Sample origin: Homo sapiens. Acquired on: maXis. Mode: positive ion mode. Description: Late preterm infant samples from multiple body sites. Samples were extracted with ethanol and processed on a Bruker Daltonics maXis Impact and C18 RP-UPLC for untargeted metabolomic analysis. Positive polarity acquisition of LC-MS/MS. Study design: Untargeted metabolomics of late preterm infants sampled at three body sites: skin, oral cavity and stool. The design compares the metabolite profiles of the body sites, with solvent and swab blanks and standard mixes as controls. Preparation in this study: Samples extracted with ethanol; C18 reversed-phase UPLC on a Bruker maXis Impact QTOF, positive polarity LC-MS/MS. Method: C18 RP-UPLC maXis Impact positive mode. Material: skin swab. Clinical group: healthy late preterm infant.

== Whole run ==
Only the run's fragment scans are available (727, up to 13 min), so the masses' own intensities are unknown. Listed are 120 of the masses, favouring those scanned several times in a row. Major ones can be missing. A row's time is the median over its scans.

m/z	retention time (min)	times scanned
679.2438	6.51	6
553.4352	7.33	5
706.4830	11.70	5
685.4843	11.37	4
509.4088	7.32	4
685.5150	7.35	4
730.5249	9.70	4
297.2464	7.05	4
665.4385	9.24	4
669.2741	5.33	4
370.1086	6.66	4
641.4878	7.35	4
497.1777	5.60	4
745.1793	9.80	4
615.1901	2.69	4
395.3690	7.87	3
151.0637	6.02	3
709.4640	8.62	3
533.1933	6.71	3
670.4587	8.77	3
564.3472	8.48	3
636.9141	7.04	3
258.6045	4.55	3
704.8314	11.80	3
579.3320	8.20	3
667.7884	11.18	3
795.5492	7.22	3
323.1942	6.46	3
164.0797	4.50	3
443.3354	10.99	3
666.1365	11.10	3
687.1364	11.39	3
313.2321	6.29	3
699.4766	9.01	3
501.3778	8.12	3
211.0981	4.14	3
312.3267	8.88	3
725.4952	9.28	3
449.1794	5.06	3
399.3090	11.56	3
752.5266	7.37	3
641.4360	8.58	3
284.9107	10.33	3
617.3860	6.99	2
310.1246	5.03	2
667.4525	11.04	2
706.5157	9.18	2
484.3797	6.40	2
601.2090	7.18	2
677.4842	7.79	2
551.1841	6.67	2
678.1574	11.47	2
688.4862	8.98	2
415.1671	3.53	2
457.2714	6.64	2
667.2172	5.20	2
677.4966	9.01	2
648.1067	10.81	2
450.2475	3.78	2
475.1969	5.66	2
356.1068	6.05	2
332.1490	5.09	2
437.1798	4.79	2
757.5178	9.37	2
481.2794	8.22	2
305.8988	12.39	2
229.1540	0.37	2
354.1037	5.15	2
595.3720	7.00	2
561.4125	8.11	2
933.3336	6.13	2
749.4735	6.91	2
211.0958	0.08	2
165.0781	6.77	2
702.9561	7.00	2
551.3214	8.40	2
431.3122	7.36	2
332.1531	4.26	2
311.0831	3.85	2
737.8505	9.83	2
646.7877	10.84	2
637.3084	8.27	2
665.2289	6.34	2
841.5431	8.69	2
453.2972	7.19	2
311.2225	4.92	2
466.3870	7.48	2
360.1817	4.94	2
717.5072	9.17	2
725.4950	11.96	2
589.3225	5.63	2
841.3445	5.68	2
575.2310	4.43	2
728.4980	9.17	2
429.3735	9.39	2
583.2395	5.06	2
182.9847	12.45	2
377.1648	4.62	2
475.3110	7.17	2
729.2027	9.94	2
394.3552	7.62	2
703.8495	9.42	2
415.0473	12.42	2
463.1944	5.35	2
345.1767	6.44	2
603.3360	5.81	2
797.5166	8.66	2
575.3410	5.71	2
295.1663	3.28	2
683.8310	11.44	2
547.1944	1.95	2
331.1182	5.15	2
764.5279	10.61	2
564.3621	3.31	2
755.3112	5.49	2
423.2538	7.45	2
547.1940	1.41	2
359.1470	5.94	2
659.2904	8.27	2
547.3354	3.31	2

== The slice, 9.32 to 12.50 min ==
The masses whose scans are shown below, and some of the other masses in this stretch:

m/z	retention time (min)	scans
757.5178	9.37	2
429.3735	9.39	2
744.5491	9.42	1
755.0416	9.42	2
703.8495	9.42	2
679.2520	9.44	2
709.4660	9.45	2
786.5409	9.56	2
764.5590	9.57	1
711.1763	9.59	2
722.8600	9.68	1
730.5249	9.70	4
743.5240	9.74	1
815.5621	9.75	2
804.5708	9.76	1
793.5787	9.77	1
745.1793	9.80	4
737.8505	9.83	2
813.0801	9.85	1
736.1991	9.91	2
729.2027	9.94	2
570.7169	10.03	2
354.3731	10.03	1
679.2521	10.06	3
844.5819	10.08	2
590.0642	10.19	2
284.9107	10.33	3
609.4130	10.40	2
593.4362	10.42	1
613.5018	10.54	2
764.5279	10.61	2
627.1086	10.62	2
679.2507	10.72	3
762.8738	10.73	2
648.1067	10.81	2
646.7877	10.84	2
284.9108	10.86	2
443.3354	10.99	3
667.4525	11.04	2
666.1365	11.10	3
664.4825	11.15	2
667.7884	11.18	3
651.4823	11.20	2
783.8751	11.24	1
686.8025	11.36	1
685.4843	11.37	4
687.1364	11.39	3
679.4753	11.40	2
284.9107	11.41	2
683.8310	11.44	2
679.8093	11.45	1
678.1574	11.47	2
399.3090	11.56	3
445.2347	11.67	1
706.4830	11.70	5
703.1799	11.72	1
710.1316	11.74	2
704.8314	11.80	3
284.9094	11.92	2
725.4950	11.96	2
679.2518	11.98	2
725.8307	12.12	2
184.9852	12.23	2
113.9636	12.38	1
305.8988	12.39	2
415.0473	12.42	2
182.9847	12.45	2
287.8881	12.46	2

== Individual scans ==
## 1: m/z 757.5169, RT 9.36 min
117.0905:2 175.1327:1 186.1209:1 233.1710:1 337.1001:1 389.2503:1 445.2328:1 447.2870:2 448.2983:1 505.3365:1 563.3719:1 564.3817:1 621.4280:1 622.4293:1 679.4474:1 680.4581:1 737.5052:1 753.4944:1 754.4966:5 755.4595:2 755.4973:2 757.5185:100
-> Tentative composition C43H75NaO7P+. This ion alone may not settle the call.

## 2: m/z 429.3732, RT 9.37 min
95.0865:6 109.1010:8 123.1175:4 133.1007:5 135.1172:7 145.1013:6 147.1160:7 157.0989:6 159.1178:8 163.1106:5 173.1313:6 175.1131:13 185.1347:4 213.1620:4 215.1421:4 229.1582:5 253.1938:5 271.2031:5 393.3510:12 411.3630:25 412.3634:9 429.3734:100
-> [M+H]+ of C29H48O2; a weak lead is CCC(CCC(C)C1CCC2C3C(=O)C=C4CC(O)CCC4(C)C3CCC12C)C(C)C or something close to it. Class: Steroids and steroid derivatives.
Possible structures for C29H48O2 [M+H]+ (probability):
- CCC(CCC(C)C1CCC2C3C(=O)C=C4CC(O)CCC4(C)C3CCC12C)C(C)C: 0.24
- 6alpha-hydroxystigmast-4-en-3-one, CCC(CCC(C)C1CCC2C3CC(O)C4=CC(=O)CCC4(C)C3CCC12C)C(C)C: 0.10
- CCC(CCC(C)C1CCC2C3C(C=O)=C4CC(O)CCC4(C)C3CCC12C)C(C)C: 0.05
- not listed: 0.61
Assigned peaks:
- 429.3734: precursor
- 411.3630: C29H47O+ loss of H2O
- 393.3510: C29H45+ loss of 2 H2O
- 271.2031: C19H27O+
- 229.1582: C16H21O+
- 215.1421: C15H19O+
- 213.1620: C16H21+
- 185.1347: C14H17+
- 175.1131: C12H15O+
- 173.1313: C13H17+
- 163.1106: C11H15O+
- 159.1178: C12H15+
- 147.1160: C11H15+
- 145.1013: C11H13+
- 135.1172: C10H15+
- 133.1007: C10H13+
- 123.1175: C9H15+
- 109.1010: C8H13+
- 95.0865: C7H11+

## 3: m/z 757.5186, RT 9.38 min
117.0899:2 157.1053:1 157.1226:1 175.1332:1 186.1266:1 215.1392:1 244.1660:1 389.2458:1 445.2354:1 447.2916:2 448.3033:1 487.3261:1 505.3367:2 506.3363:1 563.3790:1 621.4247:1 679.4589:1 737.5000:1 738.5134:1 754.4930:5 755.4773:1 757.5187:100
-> Tentative composition C42H75N2NaO6P+. This ion alone may not settle the call.
Assigned peaks:
- 757.5187: precursor
- 244.1660: C14H23NNaO+
- 175.1332: C9H19O3+
- 157.1226: C9H17O2+
- 117.0899: C6H13O2+

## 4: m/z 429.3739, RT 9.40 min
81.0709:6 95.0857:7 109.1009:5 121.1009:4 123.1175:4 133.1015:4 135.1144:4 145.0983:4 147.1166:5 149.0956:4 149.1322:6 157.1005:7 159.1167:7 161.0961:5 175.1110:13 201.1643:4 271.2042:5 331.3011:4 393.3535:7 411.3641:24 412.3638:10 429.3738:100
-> [M+H]+ of C29H48O2; a weak lead is CCC(CCC(C)C1CCC2C3C(=O)C=C4CC(O)CCC4(C)C3CCC12C)C(C)C or something close to it.
Possible structures for C29H48O2 [M+H]+ (probability):
- CCC(CCC(C)C1CCC2C3C(=O)C=C4CC(O)CCC4(C)C3CCC12C)C(C)C: 0.24
- 6alpha-hydroxystigmast-4-en-3-one, CCC(CCC(C)C1CCC2C3CC(O)C4=CC(=O)CCC4(C)C3CCC12C)C(C)C: 0.10
- CCC(CCC(C)C1CCC2C3C(C=O)=C4CC(O)CCC4(C)C3CCC12C)C(C)C: 0.05
- not listed: 0.61
Assigned peaks:
- 429.3738: precursor
- 411.3641: C29H47O+ loss of H2O
- 393.3535: C29H45+ loss of 2 H2O
- 331.3011: C23H39O+ loss of C6H10O
- 271.2042: C19H27O+
- 201.1643: C15H21+
- 175.1110: C12H15O+
- 161.0961: C11H13O+
- 159.1167: C12H15+
- 157.1005: C12H13+
- 149.1322: C11H17+
- 149.0956: C10H13O+
- 147.1166: C11H15+
- 133.1015: C10H13+
- 123.1175: C9H15+
- 121.1009: C9H13+
- 109.1009: C8H13+
- 95.0857: C7H11+
- 81.0709: C6H9+

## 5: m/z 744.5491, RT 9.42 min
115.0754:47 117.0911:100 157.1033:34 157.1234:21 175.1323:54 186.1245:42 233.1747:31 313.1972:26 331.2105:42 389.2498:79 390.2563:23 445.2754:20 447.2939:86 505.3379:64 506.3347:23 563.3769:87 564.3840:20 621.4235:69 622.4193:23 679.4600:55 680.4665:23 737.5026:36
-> Tentative composition C41H79NO8P+. A better scan would help confirm this.
Assigned peaks:
- 563.3769: C29H56O8P+
- 313.1972: C24H25+
- 233.1747: C12H25O4+
- 175.1323: C9H19O3+
- 157.1234: C9H17O2+
- 157.1033: C12H13+
- 117.0911: C6H13O2+
- 115.0754: C6H11O2+

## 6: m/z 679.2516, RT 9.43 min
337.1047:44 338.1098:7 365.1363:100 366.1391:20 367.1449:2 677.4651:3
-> Tentative formulas, best first: C40H39O10+, score 0.15. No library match.

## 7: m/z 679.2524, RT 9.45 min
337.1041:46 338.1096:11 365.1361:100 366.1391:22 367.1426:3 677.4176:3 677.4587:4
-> Tentative formulas, best first: C40H39O10+, score 0.14. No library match.

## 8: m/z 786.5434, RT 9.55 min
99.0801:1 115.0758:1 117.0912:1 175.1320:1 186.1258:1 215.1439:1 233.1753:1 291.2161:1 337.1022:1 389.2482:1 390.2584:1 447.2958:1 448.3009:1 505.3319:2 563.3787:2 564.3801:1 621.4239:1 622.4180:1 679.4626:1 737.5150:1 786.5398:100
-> Probably PC O-36:6, C44H78NO7P, as [M+Na]+. This ion alone may not settle the call.
Assigned peaks:
- 786.5398: precursor
- 233.1753: C12H25O4+
- 215.1439: C15H19O+
- 186.1258: C11H17NNa+
- 175.1320: C9H19O3+
- 117.0912: C6H13O2+
- 115.0758: C6H11O2+
- 99.0801: C6H11O+

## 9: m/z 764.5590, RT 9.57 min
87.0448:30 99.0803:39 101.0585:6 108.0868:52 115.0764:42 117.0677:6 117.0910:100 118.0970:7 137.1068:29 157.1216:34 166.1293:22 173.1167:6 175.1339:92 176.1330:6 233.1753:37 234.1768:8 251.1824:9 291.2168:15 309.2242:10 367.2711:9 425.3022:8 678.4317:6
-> Elutes with scan 8, and the two masses fit one molecule, C44H78NO7P, as [M+Na]+ there and [M+H]+ here. So this ion is probably C44H79NO7P+.
Assigned peaks:
- 251.1824: C19H23+
- 233.1753: C12H25O4+
- 175.1339: C9H19O3+
- 173.1167: C9H17O3+
- 157.1216: C9H17O2+
- 117.0910: C6H13O2+
- 115.0764: C6H11O2+
- 101.0585: C5H9O2+
- 99.0803: C6H11O+
- 87.0448: C4H7O2+

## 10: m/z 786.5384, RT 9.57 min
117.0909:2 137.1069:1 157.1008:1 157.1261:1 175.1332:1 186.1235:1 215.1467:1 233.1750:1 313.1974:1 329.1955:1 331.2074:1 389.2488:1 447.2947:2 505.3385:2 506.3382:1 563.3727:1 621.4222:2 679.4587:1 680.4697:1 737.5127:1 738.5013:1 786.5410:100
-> Tentative composition C44H78NNaO7P+. This ion alone may not settle the call.
Assigned peaks:
- 786.5410: precursor
- 233.1750: C12H25O4+
- 186.1235: C11H17NNa+
- 175.1332: C9H19O3+
- 117.0909: C6H13O2+

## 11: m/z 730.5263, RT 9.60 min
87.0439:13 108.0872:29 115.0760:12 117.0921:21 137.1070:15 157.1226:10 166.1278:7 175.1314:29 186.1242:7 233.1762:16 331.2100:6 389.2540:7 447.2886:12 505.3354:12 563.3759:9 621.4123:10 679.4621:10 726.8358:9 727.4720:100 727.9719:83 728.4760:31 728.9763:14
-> Tentative composition C36H76NO13+. Some main peaks are unassigned, so the spectrum may be mixed.

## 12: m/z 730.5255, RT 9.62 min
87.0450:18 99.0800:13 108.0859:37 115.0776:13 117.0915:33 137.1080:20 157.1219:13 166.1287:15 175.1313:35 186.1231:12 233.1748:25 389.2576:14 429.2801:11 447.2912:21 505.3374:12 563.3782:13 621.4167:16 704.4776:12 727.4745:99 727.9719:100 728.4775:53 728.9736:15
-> Tentative composition C36H76NO13+. Some main peaks are unassigned, so the spectrum may be mixed.

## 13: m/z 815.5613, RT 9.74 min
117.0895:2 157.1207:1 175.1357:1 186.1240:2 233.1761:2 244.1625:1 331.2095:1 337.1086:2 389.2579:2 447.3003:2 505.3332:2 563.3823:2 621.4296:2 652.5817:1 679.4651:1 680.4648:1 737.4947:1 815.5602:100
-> Tentative composition C46H81NaO8P+. This ion alone may not settle the call.
Assigned peaks:
- 815.5602: precursor
- 233.1761: C12H25O4+
- 157.1207: C9H17O2+
- 117.0895: C6H13O2+

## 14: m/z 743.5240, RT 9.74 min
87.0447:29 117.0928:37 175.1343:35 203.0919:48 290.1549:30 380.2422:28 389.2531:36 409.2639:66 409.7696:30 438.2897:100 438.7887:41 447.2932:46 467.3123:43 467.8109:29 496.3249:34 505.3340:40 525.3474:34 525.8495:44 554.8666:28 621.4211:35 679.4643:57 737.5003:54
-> Small ions: 117.0928 C6H13O2+, 87.0447 C4H7O2+. No confident formula. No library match.

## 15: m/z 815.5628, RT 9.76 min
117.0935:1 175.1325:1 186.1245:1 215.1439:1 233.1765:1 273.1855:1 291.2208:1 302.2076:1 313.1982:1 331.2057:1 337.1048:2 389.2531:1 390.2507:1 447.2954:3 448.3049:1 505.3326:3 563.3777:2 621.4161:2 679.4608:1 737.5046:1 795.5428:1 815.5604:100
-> Tentative composition C46H81NaO8P+. This ion alone may not settle the call.
Assigned peaks:
- 815.5604: precursor
- 737.5046: C40H75NaO8P+ loss of C6H6
- 233.1765: C12H25O4+
- 215.1439: C15H19O+
- 175.1325: C9H19O3+

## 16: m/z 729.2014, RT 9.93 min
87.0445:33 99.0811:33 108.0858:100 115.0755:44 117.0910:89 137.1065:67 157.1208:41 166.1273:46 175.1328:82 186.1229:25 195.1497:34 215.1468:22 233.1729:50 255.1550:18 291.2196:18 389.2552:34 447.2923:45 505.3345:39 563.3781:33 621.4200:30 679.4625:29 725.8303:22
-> Small ions: 87.0445 C4H7O2+. No confident formula. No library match.

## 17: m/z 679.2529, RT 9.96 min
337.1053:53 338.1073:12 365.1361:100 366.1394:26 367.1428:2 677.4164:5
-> Tentative formulas, best first: C40H39O10+, score 0.16. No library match.

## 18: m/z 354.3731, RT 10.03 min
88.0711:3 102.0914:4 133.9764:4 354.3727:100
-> The ion is C23H48NO+. A better scan would help confirm this.

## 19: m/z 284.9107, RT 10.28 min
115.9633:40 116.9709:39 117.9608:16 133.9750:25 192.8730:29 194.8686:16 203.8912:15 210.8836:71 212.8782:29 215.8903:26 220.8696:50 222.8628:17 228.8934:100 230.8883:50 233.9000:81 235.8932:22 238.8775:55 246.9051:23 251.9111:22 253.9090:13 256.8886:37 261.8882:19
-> Reads as inorganic or metal-containing ion.

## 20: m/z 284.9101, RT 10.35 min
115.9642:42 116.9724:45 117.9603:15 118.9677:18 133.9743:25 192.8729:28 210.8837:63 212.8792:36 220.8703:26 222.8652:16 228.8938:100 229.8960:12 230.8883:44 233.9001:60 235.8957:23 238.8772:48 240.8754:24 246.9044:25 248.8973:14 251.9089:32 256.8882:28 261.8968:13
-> Reads as inorganic or metal-containing ion.

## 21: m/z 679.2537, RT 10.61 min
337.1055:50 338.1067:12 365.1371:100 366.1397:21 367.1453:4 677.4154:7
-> Tentative formulas, best first: C40H39O10+, score 0.13. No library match.

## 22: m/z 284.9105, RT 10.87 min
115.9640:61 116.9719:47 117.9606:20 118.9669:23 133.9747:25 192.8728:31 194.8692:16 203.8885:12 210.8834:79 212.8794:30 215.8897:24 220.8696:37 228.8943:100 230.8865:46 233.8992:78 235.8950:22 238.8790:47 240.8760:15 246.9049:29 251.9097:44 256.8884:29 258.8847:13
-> Reads as inorganic or metal-containing ion.

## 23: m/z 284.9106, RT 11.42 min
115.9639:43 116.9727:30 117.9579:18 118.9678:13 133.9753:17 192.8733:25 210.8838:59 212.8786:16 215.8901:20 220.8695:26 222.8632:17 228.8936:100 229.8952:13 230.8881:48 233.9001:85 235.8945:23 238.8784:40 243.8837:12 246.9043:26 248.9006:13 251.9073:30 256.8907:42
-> Reads as inorganic or metal-containing ion.

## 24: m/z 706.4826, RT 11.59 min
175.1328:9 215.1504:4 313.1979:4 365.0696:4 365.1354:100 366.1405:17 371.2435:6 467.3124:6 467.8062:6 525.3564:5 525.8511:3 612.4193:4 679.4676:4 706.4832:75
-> Tentative formulas, best first: C40H69NO7P+, score 0.20. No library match.

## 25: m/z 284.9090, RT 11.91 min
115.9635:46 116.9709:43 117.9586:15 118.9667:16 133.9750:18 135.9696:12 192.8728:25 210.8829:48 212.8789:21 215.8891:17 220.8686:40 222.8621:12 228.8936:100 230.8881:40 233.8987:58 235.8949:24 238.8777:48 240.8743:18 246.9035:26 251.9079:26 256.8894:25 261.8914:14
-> Reads as inorganic or metal-containing ion.

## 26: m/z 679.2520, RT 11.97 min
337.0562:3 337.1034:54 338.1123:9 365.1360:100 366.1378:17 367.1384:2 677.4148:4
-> Tentative formulas, best first: C40H39O10+, score 0.11. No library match.

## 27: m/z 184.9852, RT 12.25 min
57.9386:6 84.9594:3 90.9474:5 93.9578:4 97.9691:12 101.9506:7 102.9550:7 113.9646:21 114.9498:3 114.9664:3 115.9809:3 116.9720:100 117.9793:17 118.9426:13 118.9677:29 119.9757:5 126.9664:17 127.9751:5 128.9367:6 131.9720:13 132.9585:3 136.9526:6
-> Reads as inorganic or metal-containing ion.

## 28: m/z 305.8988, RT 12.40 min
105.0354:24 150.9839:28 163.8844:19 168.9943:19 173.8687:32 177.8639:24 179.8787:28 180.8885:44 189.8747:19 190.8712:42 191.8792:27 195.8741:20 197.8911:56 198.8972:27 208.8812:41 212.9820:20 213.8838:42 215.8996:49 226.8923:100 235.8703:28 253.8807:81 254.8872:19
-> Reads as inorganic or metal-containing ion.

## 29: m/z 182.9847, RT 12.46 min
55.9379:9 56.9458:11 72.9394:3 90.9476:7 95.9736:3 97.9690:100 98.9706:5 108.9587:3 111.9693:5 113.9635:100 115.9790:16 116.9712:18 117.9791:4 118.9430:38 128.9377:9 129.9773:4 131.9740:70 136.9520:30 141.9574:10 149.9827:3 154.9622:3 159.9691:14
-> Reads as inorganic or metal-containing ion.

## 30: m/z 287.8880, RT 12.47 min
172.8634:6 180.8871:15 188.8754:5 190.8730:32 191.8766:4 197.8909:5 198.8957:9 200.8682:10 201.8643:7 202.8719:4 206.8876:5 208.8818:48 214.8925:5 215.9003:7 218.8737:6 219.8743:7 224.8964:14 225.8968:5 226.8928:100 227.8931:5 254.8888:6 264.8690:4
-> Reads as inorganic or metal-containing ion.

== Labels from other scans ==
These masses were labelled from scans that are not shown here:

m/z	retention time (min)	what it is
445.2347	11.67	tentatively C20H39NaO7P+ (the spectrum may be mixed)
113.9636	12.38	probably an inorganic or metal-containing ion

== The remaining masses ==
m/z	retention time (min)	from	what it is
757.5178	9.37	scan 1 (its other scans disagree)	tentatively C43H75NaO7P+
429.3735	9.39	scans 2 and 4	tentatively CCC(CCC(C)C1CCC2C3C(=O)C=C4CC(O)CCC4(C)C3CCC12C)C(C)C or an isomer, C29H48O2 [M+H]+
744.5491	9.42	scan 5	tentatively C41H79NO8P+
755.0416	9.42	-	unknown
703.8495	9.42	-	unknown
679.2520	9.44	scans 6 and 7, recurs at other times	unknown (perhaps background, or a peak's tail)
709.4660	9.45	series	likely an ethoxylated polymer, in a series 44.026 Da apart in neutral mass
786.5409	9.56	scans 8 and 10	likely PC O-36:6, C44H78NO7P [M+Na]+
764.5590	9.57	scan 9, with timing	probably [M+H]+ of the molecule that gives 786.5409 (likely PC O-36:6)
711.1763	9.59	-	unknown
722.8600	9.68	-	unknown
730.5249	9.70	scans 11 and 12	tentatively C36H76NO13+ (the spectrum may be mixed)
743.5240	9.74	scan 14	unknown
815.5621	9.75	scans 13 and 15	tentatively C46H81NaO8P+
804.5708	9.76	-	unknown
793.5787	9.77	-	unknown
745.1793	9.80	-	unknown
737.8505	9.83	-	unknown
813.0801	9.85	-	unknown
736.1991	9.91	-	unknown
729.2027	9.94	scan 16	unknown
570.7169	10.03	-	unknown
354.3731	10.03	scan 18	probably C23H48NO+
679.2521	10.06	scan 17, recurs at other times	unknown (perhaps background, or a peak's tail)
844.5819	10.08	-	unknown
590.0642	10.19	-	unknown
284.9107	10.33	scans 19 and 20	probably an inorganic or metal-containing ion
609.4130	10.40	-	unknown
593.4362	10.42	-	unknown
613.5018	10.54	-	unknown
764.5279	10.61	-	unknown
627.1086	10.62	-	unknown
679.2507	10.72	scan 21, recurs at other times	unknown (perhaps background, or a peak's tail)
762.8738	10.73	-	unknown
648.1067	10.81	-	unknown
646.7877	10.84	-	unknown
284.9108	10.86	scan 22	probably an inorganic or metal-containing ion
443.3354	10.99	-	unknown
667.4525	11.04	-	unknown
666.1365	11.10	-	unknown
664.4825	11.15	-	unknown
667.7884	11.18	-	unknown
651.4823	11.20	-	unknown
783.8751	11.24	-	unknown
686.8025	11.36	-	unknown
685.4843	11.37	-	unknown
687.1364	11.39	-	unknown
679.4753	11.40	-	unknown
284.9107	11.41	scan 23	probably an inorganic or metal-containing ion
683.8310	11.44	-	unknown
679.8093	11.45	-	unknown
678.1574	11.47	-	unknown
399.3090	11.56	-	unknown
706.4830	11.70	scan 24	unknown
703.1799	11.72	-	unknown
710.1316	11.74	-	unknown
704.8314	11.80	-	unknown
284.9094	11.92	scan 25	probably an inorganic or metal-containing ion
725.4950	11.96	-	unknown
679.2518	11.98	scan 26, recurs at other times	unknown (perhaps background, or a peak's tail)
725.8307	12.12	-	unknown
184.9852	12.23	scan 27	probably an inorganic or metal-containing ion
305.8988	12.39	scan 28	probably an inorganic or metal-containing ion
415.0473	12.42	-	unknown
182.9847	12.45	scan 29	probably an inorganic or metal-containing ion
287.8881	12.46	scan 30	probably an inorganic or metal-containing ion

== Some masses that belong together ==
- At 9.56 min, 2 masses probably come from one molecule, likely PC O-36:6 (C44H78NO7P): 786.5409 [M+Na]+ and 764.5590 [M+H]+.